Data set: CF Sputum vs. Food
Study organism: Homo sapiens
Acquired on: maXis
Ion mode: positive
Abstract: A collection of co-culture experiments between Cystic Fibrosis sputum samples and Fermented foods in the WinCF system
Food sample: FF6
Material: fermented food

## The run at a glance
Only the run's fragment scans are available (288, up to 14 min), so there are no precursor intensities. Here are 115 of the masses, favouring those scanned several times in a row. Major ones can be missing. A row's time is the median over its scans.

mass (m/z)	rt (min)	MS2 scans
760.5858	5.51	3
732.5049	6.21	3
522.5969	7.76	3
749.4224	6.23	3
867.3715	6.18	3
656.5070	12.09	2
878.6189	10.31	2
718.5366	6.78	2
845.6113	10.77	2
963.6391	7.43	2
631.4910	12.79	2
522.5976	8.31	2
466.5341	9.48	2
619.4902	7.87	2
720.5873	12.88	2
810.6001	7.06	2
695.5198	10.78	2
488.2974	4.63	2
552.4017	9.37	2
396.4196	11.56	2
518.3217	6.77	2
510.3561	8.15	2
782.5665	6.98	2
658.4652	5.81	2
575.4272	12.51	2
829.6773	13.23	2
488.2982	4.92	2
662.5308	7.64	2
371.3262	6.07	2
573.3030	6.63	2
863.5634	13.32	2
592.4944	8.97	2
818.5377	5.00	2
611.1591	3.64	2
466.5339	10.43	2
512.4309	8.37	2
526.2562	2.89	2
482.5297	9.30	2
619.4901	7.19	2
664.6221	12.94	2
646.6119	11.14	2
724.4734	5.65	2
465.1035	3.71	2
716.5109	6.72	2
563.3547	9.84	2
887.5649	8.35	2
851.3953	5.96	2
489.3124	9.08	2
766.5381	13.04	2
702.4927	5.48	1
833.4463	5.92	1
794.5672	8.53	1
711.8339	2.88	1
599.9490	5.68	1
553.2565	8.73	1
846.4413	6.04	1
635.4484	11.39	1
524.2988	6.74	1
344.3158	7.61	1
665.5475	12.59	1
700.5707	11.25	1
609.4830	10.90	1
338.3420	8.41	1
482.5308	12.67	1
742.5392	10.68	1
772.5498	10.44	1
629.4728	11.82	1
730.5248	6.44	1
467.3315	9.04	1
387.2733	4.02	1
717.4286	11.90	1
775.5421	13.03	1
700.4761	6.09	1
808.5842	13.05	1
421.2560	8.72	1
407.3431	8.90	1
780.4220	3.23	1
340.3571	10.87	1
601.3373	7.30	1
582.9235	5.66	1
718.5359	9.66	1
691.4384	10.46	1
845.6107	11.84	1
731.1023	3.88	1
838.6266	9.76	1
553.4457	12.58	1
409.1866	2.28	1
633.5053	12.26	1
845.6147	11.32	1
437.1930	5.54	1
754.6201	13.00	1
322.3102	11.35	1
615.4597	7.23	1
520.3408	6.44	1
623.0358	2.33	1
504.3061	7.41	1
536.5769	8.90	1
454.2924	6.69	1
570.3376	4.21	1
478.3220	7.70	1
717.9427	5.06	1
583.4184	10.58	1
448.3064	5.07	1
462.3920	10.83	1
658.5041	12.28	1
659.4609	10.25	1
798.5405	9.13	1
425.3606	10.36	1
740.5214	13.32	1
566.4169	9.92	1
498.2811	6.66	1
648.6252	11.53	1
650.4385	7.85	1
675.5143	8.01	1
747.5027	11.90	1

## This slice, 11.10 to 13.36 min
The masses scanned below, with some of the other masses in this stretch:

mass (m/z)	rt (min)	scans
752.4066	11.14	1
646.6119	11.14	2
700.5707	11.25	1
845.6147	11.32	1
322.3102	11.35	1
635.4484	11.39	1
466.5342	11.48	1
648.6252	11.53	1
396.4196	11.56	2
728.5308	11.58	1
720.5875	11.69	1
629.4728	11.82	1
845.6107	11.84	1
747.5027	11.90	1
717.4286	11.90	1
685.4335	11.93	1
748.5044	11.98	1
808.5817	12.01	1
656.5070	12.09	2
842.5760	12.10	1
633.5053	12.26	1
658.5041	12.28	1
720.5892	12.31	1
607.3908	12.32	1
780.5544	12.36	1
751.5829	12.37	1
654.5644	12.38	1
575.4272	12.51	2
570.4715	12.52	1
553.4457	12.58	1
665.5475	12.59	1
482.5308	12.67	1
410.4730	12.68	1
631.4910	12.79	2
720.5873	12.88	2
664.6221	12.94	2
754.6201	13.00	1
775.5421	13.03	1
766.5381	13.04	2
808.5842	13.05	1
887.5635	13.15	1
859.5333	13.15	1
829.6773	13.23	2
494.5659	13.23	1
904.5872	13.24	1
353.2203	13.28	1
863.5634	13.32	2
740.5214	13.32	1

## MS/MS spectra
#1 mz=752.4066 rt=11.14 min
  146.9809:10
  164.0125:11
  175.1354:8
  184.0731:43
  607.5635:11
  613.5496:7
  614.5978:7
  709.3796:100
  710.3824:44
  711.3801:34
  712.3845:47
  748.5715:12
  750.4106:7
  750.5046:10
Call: Formula: undetermined. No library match.

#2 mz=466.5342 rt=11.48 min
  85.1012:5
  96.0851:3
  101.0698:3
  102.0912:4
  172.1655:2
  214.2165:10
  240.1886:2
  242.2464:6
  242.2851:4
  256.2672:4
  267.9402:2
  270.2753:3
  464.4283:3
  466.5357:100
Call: Ion formula probably C32H68N+.

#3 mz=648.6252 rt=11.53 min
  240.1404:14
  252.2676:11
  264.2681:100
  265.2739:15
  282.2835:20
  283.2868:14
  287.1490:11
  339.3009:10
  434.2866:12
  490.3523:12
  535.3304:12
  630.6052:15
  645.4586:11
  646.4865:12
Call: Ion formula probably C42H82NO3+. This scan alone may not settle the call.

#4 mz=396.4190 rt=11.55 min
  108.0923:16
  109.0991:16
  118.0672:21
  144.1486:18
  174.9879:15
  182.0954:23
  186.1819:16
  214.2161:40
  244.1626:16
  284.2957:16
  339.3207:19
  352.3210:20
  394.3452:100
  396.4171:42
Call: Ion formula probably C26H54NO+. This scan alone may not settle the call. Much of the strong signal is not assigned to this ion.

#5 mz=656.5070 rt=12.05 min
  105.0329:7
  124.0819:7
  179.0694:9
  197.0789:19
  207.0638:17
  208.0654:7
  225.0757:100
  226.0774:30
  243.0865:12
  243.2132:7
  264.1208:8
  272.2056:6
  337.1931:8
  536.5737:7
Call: Likely formula C37H66O8 ([M+NH4]+, ion C37H70NO8+). Likely class: Carboxylic acids and derivatives. This scan alone may not settle the call.
Peak assignments:
  m/z 243.0865 C11H15O6+
  m/z 225.0757 C11H13O5+
  m/z 105.0329 C7H5O+

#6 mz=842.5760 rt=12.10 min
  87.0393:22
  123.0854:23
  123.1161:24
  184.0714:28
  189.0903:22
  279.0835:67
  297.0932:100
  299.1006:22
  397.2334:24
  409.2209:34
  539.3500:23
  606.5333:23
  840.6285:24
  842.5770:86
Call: Formula: undetermined. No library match.

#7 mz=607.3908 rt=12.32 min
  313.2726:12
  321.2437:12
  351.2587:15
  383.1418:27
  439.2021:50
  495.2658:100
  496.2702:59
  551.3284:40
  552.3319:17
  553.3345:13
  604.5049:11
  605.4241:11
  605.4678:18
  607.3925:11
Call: Ion formula probably C38H56O4P+.
Peak assignments:
  m/z 607.3925 C38H56O4P+ precursor
  m/z 551.3284 C34H48O4P+ (C4H8 lost)
  m/z 495.2658 C30H40O4P+ (C8H16 lost)
  m/z 439.2021 C26H32O4P+ (C12H24 lost)
  m/z 383.1418 C22H24O4P+

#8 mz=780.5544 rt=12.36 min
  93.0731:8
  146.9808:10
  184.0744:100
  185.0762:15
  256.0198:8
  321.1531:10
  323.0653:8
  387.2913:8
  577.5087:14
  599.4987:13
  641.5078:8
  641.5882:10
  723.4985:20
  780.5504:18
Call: Likely formula C44H78NO8P ([M+H]+, ion C44H79NO8P+). Likely class: Glycerophospholipids.
Peak assignments:
  m/z 780.5504 C44H79NO8P+ precursor
  m/z 723.4985 C41H72O8P+ (C3H7N lost)
  m/z 641.5882 C43H77O3+ (CH2NO5P lost)
  m/z 641.5078 C41H70O3P+ (C3H9NO5 lost)
  m/z 387.2913 C25H39O3+
  m/z 321.1531 C24H19N+•

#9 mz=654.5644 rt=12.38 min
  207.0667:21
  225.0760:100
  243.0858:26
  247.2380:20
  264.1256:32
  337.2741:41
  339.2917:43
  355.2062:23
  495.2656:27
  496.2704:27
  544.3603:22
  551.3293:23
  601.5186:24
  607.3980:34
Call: Formula: undetermined. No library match.

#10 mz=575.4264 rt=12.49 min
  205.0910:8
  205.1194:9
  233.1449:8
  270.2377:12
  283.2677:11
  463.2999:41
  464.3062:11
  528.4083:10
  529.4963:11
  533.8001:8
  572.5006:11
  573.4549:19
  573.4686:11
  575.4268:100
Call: Ion formula probably C33H60NaO6+. This ion alone may not settle the call.

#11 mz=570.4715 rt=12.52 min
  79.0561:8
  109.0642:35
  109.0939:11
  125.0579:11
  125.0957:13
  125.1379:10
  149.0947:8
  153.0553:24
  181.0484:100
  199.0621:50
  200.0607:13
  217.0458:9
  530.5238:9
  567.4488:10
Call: Ion formula probably C33H64NO6+.

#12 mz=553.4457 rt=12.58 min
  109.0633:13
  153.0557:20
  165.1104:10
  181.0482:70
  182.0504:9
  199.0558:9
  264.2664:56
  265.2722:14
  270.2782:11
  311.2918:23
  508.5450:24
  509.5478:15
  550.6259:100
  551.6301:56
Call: Ion formula probably C33H61O6+. This ion alone may not settle the call. Much of the strong signal is not assigned to this ion.

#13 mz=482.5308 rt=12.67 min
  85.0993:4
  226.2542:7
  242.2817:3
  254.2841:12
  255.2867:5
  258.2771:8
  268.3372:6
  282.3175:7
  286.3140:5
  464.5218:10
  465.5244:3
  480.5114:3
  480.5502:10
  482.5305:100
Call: Ion formula probably C32H68NO+. This scan alone may not settle the call.

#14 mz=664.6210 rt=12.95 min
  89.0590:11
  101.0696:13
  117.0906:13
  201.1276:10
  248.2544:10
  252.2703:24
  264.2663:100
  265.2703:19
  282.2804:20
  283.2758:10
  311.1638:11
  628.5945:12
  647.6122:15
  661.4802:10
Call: Ion formula probably C42H82NO4+. This scan alone may not settle the call.

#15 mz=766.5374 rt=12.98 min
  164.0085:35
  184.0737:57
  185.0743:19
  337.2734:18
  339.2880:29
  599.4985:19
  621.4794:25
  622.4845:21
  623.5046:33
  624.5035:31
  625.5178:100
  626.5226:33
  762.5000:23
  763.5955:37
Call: Ion formula probably C43H77NO8P+.

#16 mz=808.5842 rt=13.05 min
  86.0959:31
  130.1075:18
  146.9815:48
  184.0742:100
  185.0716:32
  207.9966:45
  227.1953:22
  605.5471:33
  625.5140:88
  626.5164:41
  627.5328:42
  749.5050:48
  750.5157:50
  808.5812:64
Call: Small ions: 86.0959 C5H12N+. Formula: undetermined. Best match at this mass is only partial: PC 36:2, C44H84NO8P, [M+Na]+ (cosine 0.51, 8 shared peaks). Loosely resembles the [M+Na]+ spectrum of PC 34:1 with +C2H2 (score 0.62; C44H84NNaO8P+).

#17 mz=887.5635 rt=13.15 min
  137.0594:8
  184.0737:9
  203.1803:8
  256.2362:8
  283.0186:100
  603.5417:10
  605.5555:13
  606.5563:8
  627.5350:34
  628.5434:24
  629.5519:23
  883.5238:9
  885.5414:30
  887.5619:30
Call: Likely the lipid PI 36:1 (C45H85O13P, [M+Na]+).
Peak assignments:
  m/z 887.5619 C45H85NaO13P+ precursor
  m/z 283.0186 C6H13NaO9P+
  m/z 203.1803 C15H23+
  m/z 137.0594 C8H9O2+

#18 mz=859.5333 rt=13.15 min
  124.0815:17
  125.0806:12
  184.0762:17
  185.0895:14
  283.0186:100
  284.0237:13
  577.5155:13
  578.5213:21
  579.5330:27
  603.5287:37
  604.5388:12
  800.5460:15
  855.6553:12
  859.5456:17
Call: Tentatively the lipid PI 34:1 (C43H81O13P, [M+Na]+).
Peak assignments:
  m/z 577.5155 C35H70NaO4+
  m/z 283.0186 C6H13NaO9P+

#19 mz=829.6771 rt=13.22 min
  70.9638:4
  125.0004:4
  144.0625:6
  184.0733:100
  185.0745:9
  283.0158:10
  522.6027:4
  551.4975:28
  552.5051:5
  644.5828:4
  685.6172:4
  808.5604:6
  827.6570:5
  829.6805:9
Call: Ion formula probably C47H94N2O7P+.

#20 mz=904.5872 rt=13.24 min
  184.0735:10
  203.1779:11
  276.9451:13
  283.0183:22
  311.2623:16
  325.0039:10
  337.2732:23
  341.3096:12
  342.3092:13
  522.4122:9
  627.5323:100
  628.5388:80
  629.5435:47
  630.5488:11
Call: Ion formula probably C47H87NO13P+. This ion alone may not settle the call.

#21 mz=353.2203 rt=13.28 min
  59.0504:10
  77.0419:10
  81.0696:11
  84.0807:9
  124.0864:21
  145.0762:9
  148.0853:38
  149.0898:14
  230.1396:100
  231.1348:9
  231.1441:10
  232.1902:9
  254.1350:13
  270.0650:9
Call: Small ions: 145.0762 C9H9N2+, 124.0864 C6H10N3+, 84.0807 C5H10N+, 81.0696 C6H9+. Formula: undetermined. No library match.

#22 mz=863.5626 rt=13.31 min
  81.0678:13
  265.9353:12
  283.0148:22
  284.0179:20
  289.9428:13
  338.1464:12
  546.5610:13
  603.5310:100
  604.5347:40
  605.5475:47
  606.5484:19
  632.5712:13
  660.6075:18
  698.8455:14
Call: Ion formula probably C45H84O13P+.

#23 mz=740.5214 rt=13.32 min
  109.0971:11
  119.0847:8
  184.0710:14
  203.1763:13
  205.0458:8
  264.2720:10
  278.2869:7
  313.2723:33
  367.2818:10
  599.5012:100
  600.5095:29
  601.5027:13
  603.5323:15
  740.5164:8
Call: Composition C41H75NO8P+; not identified further.

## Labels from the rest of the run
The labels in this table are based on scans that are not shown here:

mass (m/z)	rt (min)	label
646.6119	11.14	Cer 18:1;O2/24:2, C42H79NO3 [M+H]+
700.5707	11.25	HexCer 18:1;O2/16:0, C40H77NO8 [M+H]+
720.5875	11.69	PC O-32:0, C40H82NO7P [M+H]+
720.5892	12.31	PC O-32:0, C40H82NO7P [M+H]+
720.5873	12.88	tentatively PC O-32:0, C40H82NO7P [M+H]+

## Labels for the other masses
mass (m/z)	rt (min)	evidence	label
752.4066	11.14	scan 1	unknown
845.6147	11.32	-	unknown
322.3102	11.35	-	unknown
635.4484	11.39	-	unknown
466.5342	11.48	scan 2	tentatively C32H68N+
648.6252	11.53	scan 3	tentatively C42H82NO3+
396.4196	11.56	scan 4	tentatively C26H54NO+ (the spectrum may be mixed)
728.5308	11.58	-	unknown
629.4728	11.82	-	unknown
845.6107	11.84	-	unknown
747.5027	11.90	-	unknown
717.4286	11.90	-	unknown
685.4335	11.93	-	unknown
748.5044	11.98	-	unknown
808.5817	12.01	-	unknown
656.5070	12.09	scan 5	probably C37H66O8 [M+NH4]+
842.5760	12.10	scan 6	unknown
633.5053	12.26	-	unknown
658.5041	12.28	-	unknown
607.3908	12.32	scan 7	tentatively C38H56O4P+
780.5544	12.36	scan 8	probably C44H78NO8P [M+H]+
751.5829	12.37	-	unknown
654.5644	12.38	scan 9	unknown
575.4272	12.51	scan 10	tentatively C33H60NaO6+
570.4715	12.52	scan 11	tentatively C33H64NO6+
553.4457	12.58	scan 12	tentatively C33H61O6+ (the spectrum may be mixed)
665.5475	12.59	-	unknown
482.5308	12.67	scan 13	tentatively C32H68NO+
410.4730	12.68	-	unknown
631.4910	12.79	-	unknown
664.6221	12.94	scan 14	tentatively C42H82NO4+
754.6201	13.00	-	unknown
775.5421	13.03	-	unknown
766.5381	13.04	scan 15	tentatively C43H77NO8P+
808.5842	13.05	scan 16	unknown
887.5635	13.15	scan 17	likely PI 36:1, C45H85O13P [M+Na]+
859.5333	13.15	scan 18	tentatively PI 34:1, C43H81O13P [M+Na]+
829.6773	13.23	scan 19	tentatively C47H94N2O7P+
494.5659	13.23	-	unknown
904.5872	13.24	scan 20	tentatively C47H87NO13P+
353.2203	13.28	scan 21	unknown
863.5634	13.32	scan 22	tentatively C45H84O13P+
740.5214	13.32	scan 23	probably C41H75NO8P+